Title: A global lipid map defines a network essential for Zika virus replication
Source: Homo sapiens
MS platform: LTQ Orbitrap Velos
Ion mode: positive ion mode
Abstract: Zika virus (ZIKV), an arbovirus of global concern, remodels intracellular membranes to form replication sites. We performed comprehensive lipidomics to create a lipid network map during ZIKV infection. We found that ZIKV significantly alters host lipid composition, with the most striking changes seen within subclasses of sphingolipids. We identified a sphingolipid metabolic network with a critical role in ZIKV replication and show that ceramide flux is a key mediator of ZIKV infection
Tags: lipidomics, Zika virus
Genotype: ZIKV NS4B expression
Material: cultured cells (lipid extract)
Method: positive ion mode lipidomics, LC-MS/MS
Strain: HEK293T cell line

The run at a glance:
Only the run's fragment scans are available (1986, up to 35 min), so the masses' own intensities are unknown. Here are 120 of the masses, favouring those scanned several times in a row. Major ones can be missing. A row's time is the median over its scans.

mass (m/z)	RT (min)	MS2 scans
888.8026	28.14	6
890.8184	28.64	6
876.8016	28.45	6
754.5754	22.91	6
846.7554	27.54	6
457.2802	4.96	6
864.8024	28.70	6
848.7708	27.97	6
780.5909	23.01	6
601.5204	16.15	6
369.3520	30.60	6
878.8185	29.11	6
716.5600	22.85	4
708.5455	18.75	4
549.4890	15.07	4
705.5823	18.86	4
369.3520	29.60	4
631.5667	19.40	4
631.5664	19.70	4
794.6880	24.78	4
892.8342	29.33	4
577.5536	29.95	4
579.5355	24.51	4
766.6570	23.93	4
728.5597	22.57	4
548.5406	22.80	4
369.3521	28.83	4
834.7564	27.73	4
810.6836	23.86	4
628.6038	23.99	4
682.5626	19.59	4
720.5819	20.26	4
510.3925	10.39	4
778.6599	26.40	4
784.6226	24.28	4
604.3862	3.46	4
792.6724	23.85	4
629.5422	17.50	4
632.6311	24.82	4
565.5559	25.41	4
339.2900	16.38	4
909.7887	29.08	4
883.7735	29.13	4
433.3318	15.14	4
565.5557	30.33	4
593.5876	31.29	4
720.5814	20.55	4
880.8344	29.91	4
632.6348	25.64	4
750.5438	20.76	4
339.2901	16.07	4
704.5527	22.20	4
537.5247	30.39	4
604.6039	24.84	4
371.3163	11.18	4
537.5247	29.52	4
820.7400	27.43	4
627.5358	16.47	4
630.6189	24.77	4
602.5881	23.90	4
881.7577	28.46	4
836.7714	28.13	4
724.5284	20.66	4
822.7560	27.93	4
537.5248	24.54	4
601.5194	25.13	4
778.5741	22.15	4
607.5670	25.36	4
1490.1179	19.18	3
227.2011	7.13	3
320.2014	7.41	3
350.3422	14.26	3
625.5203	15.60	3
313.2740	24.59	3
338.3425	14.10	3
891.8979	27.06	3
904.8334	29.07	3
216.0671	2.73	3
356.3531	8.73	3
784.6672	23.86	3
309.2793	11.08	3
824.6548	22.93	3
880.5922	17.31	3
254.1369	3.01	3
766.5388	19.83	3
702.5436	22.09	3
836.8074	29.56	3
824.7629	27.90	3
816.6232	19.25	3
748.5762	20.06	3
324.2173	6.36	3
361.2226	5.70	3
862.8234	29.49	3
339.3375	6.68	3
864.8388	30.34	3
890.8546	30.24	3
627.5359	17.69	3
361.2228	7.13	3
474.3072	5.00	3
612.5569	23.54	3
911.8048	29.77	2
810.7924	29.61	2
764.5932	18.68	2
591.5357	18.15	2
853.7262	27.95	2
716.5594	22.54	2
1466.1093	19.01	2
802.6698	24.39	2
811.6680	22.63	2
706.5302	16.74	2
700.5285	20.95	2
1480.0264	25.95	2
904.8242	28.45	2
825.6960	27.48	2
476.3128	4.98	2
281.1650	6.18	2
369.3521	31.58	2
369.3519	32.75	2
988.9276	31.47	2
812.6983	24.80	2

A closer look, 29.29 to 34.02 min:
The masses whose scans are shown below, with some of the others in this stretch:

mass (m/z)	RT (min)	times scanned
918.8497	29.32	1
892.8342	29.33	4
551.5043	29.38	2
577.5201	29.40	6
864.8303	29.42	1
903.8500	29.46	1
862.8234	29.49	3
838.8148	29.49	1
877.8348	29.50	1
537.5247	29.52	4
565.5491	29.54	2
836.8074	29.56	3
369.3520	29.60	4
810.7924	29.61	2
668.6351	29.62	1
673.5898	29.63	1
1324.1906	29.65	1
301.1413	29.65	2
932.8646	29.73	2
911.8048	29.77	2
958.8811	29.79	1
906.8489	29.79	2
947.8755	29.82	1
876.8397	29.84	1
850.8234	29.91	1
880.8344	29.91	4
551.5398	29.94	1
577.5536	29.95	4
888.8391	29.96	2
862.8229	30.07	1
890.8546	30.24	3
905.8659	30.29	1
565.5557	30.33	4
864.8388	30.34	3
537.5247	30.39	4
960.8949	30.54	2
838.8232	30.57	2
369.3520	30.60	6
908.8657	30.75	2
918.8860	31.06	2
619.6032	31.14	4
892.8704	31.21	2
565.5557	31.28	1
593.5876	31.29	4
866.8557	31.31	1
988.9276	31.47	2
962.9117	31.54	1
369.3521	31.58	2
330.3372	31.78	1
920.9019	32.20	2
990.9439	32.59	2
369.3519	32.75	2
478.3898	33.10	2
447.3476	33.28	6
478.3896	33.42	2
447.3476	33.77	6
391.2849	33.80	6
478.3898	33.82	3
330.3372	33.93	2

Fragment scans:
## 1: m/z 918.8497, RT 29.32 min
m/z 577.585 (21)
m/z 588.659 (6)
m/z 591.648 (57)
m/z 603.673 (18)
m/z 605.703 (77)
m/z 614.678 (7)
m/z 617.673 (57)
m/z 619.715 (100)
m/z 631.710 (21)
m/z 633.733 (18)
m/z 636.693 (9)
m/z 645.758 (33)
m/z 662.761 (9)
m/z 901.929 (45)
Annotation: Tentative composition C58H112NO6+.

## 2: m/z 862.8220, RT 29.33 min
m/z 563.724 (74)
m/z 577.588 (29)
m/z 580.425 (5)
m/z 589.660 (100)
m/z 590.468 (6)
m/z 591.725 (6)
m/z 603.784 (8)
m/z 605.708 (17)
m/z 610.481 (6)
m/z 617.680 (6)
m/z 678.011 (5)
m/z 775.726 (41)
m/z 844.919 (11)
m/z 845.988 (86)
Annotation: Tentative composition C55H108NO5+. A better scan would help confirm this.

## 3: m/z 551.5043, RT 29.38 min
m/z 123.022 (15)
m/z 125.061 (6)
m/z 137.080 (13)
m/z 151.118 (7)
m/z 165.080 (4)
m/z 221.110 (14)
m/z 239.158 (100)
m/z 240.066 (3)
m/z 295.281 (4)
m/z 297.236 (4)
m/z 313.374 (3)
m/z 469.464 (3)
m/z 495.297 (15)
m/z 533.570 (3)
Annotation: Composition C35H67O4+; not identified further. A better scan would help confirm this.

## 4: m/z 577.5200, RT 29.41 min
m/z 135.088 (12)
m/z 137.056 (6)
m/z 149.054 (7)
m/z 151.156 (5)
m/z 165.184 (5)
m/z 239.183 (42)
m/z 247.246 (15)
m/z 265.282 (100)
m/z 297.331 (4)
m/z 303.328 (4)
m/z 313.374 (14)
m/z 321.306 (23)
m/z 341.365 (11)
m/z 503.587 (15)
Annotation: Composition C37H69O4+; not identified further. A better scan would help confirm this. Some main peaks are unassigned, so the spectrum may be mixed.

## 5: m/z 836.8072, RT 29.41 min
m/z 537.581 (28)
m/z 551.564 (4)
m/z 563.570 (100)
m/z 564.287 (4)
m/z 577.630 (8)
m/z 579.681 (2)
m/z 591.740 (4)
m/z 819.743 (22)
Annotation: Tentative composition C53H106NO5+. A better scan would help confirm this. Some main peaks are unassigned, so the spectrum may be mixed.

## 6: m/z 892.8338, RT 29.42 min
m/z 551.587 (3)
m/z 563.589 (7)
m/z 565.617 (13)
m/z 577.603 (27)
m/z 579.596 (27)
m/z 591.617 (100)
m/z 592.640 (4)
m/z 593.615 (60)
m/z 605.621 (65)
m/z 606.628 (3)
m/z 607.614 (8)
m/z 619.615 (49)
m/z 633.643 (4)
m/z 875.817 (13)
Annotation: Composition C56H110NO6+; not identified further. A better scan would help confirm this.

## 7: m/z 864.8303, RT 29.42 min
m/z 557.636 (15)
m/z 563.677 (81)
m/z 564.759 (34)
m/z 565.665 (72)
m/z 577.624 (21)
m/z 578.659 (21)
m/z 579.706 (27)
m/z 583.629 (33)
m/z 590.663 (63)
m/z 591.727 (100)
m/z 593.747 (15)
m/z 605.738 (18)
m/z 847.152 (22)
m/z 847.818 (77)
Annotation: Tentative composition C55H108NO5+. What was isolated is the M+2 isotope of that ion.

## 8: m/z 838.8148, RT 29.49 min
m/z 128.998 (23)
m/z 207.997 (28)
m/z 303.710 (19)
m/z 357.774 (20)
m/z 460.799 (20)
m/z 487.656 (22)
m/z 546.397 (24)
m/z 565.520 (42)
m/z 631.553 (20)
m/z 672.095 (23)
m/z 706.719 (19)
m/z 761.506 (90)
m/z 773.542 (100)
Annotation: Tentative composition C53H106NO5+. What was isolated is the M+2 isotope of that ion.

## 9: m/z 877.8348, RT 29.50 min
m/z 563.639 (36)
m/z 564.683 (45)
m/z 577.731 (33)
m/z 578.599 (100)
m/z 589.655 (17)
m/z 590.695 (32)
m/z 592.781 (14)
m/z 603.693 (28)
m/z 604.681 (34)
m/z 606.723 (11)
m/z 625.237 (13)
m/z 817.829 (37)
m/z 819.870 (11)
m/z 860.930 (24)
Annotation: Tentative composition C55H109N2O5+. This ion alone may not settle the call.

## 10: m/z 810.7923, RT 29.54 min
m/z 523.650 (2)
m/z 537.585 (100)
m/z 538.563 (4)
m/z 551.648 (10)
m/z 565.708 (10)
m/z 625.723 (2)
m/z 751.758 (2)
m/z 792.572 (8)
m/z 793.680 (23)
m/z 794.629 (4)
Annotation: Tentative composition C51H104NO5+. Confidence 0.56.

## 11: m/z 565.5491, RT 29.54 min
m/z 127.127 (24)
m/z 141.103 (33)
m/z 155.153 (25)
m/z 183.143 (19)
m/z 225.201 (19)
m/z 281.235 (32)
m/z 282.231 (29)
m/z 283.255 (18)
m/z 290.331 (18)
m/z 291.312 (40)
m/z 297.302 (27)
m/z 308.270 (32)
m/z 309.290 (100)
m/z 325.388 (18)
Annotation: Small ions: 141.103 C7H13N2O+.

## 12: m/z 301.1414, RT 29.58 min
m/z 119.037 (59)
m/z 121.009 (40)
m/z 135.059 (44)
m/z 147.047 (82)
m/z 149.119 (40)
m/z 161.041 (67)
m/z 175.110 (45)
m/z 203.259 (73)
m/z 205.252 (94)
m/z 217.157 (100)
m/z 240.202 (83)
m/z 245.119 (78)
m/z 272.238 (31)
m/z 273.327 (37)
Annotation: Tentative composition C16H22NaO4+. Some main peaks are unassigned, so the spectrum may be mixed.

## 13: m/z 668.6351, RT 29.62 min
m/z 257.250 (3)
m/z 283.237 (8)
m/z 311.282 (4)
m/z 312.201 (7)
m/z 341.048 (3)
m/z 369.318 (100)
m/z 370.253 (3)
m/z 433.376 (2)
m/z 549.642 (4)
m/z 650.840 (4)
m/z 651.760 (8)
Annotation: Tentative composition C45H82NO2+.

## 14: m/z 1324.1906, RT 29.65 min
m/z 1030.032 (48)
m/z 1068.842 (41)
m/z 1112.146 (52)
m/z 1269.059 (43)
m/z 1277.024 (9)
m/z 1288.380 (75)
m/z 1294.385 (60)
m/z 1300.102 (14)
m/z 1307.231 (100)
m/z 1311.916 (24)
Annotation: Composition C90H156NaO4+; not identified further. This ion alone may not settle the call.

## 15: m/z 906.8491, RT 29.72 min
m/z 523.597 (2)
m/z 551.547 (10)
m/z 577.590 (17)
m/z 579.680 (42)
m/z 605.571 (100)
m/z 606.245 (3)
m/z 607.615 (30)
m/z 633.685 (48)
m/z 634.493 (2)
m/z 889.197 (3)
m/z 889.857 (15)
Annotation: Tentative composition C57H112NO6+.

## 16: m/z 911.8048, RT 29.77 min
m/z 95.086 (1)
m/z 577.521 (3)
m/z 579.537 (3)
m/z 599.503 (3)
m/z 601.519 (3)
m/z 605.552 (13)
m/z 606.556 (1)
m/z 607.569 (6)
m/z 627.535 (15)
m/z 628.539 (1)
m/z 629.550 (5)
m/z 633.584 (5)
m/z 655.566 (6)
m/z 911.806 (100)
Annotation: Likely formula C57H108O6 ([M+Na]+, ion C57H108NaO6+). Confidence 0.86. Class: Glycerolipids.
Assigned peaks: 95.086 C7H11+; 577.521 C37H69O4+; 579.537 C37H71O4+; 599.503 C37H68NaO4+; 605.552 C39H73O4+; 607.569 C39H75O4+; 627.535 C39H72NaO4+; 655.566 C41H76NaO4+; 911.806 C57H108NaO6+ (precursor)

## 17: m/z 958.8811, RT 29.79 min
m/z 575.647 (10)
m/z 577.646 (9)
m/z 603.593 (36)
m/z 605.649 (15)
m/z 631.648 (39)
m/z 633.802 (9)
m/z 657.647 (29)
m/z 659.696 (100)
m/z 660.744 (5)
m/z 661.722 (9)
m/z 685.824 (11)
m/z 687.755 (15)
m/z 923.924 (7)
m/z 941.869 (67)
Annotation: Tentative composition C61H116NO6+.

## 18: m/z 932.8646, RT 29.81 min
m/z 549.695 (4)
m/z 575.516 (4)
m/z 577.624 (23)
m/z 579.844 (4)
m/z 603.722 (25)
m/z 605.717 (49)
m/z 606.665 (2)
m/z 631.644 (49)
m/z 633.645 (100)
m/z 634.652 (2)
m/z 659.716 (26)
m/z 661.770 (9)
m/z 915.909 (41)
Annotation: Tentative composition C59H114NO6+.

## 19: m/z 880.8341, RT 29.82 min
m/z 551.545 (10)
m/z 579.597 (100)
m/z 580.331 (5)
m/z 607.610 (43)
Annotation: Tentative composition C55H110NO6+. Confidence 0.60.

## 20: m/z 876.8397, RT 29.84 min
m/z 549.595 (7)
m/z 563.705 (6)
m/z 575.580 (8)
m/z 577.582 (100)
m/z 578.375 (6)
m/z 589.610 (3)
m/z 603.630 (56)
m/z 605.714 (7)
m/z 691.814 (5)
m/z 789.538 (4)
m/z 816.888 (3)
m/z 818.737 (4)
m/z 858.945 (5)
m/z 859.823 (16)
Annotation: Tentative composition C56H110NO5+. Confidence 0.77.
Assigned peaks: 575.580 C39H75O2+

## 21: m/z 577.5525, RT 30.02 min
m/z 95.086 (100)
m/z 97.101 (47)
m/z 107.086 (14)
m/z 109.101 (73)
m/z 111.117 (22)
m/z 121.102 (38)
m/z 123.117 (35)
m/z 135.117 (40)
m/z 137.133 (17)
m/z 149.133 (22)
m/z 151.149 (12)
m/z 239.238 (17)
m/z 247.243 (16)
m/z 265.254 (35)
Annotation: Small ions: 151.149 C11H19+, 149.133 C11H17+, 137.133 C10H17+, 135.117 C10H15+, 123.117 C9H15+, 121.102 C9H13+, 111.117 C8H15+, 109.101 C8H13+, 107.086 C8H11+, 97.101 C7H13+, 95.086 C7H11+.

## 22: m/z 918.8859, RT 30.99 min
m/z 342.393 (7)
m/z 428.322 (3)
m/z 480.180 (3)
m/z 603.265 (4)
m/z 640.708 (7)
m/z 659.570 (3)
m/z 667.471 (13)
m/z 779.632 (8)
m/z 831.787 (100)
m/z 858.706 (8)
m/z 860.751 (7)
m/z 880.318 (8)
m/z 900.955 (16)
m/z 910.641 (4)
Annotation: Tentative composition C59H116NO5+.

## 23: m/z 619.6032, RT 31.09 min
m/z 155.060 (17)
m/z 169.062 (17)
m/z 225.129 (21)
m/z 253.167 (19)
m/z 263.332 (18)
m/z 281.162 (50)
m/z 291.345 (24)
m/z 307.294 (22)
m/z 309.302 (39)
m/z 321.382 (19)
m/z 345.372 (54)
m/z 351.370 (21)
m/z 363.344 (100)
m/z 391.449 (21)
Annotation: Small ions: 169.062 C7H9N2O3+.

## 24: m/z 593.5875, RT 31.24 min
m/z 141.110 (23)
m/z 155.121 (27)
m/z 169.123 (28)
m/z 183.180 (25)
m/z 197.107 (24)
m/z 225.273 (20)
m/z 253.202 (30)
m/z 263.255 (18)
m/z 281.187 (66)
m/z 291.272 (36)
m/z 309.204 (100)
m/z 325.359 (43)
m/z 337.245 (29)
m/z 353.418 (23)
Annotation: Small ions: 169.123 C10H17O2+.

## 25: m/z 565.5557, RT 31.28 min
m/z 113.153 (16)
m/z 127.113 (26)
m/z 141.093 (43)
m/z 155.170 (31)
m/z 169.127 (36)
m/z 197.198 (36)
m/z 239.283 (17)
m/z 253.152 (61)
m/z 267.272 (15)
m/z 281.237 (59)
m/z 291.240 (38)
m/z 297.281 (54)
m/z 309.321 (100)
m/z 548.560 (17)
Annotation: Small ions: 127.113 C8H15O+.

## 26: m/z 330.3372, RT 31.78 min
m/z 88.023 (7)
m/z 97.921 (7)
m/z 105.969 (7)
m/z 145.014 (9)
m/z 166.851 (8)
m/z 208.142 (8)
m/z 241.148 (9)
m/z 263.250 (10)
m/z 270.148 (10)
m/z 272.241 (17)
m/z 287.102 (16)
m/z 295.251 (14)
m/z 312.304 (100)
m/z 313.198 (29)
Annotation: Composition C20H44NO2+; not identified further. Confidence 0.92.

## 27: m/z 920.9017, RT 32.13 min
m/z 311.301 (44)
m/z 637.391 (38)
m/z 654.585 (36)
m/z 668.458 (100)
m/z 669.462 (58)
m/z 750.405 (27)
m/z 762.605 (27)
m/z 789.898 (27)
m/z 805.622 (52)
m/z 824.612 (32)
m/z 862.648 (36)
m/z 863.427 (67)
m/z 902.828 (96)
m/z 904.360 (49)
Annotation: Tentative composition C59H118NO5+.

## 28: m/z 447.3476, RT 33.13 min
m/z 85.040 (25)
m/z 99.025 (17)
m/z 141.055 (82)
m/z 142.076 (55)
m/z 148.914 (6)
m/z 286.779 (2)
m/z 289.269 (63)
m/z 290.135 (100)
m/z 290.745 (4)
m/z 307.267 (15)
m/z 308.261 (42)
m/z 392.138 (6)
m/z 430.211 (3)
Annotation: Tentative composition C28H47O4+. A better scan would help confirm this. Some main peaks are unassigned, so the spectrum may be mixed.

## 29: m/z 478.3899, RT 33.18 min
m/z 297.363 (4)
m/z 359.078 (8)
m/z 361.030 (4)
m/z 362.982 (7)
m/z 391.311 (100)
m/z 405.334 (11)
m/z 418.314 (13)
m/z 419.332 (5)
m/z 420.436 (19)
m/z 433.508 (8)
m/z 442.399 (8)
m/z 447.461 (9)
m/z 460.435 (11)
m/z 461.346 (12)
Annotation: Tentative composition C29H52NO4+.

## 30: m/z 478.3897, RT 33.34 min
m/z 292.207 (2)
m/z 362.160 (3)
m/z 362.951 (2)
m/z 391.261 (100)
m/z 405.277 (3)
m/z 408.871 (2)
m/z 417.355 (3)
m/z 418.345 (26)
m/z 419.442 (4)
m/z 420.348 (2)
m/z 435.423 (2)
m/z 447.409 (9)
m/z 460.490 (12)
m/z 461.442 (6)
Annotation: Tentative composition C29H52NO4+. A better scan would help confirm this. Some main peaks are unassigned, so the spectrum may be mixed.

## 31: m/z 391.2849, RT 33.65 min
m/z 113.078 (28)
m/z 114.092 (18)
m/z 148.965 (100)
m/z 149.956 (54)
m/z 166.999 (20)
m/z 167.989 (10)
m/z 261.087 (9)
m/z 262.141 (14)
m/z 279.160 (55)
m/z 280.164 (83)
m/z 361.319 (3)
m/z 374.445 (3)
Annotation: Tentative composition C24H39O4+. Some main peaks are unassigned, so the spectrum may be mixed.

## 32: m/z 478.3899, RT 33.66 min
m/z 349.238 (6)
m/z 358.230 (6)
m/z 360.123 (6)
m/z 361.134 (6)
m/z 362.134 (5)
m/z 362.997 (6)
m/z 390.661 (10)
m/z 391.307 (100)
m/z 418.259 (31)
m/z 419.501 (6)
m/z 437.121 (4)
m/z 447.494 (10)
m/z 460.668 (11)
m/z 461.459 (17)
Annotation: Tentative composition C29H52NO4+.

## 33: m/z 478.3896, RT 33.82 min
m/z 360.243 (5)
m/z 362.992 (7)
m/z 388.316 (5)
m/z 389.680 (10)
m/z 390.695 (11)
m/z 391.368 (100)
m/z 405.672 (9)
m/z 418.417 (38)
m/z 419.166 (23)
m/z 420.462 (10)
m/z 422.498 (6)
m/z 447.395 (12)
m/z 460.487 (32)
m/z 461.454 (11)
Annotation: Tentative composition C29H52NO4+. A better scan would help confirm this. Some main peaks are unassigned, so the spectrum may be mixed.

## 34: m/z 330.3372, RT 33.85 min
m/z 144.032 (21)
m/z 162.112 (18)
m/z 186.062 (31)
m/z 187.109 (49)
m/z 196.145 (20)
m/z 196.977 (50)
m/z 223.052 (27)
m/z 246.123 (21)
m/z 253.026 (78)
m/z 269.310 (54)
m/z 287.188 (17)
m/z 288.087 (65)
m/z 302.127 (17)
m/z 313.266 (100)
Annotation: Tentative composition C20H44NO2+. Some main peaks are unassigned, so the spectrum may be mixed.

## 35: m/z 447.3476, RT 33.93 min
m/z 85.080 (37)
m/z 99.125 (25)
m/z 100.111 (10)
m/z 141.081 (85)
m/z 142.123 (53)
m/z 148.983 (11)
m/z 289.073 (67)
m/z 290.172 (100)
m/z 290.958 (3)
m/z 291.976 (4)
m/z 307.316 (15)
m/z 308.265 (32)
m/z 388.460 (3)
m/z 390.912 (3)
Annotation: Tentative composition C28H47O4+. A better scan would help confirm this. Some main peaks are unassigned, so the spectrum may be mixed.

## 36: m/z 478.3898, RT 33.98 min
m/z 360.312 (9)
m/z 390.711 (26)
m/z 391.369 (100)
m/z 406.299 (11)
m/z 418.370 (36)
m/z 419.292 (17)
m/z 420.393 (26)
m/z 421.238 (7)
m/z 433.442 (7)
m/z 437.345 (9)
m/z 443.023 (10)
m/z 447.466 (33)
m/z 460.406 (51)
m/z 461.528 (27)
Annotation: Tentative composition C29H52NO4+. A better scan would help confirm this.

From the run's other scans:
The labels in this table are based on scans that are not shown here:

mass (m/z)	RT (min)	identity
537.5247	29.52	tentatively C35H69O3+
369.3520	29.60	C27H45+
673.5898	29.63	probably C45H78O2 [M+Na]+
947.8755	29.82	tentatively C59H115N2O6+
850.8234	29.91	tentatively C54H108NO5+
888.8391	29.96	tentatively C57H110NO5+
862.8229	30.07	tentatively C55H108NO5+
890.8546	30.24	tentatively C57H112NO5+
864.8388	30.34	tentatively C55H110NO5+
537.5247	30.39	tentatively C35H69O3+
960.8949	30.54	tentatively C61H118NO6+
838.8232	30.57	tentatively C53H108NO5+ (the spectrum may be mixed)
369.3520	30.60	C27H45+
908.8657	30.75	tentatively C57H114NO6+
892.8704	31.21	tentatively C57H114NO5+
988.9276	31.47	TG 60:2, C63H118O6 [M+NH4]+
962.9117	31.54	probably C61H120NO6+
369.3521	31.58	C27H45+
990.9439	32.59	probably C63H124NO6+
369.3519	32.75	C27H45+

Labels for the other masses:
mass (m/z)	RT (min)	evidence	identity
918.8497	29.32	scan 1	tentatively C58H112NO6+
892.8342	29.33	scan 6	probably C56H110NO6+
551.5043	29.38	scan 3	probably C35H67O4+
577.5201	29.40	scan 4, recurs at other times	probably C37H69O4+ (the spectrum may be mixed) (perhaps background, or a peak's tail)
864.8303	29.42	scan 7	perhaps an isotope peak of C55H108NO5+
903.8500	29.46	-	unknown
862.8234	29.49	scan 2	tentatively C55H108NO5+
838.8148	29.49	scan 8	perhaps an isotope peak of C53H106NO5+
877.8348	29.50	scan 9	tentatively C55H109N2O5+
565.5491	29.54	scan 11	unknown
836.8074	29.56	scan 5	tentatively C53H106NO5+ (the spectrum may be mixed)
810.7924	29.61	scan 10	tentatively C51H104NO5+
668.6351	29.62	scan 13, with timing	probably [M+NH4]+ of the molecule that gives 673.5898 (C45H78O2)
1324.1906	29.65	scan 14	probably C90H156NaO4+
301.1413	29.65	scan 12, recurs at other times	tentatively C16H22NaO4+ (the spectrum may be mixed) (perhaps background, or a peak's tail)
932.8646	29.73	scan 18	tentatively C59H114NO6+
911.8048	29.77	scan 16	probably C57H108O6 [M+Na]+
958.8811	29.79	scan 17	tentatively C61H116NO6+
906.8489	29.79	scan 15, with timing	probably [M+NH4]+ of the molecule that gives 911.8048 (C57H108O6)
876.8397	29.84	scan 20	tentatively C56H110NO5+
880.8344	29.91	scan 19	tentatively C55H110NO6+
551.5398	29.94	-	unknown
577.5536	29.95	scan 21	unknown
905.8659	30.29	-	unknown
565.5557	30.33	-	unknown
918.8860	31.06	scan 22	tentatively C59H116NO5+
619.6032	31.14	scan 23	unknown
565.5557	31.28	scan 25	unknown
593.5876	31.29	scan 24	unknown
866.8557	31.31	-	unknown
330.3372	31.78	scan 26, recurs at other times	C20H44NO2+ (perhaps background, or a peak's tail)
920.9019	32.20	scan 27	tentatively C59H118NO5+
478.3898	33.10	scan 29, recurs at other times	tentatively C29H52NO4+ (perhaps background, or a peak's tail)
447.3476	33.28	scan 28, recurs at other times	tentatively C28H47O4+ (the spectrum may be mixed) (perhaps background, or a peak's tail)
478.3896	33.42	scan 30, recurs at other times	tentatively C29H52NO4+ (the spectrum may be mixed) (perhaps background, or a peak's tail)
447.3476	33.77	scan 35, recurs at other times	tentatively C28H47O4+ (the spectrum may be mixed) (perhaps background, or a peak's tail)
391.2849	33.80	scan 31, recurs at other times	tentatively C24H39O4+ (the spectrum may be mixed) (perhaps background, or a peak's tail)
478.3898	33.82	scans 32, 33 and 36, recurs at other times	tentatively C29H52NO4+ (perhaps background, or a peak's tail)
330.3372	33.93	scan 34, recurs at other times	tentatively C20H44NO2+ (the spectrum may be mixed) (perhaps background, or a peak's tail)

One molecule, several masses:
- At 29.63 min, 2 masses probably come from one molecule, C45H78O2: 673.5898 [M+Na]+ and 668.6351 [M+NH4]+.
- At 29.77 min, 2 masses probably come from one molecule, C57H108O6: 911.8048 [M+Na]+ and 906.8489 [M+NH4]+.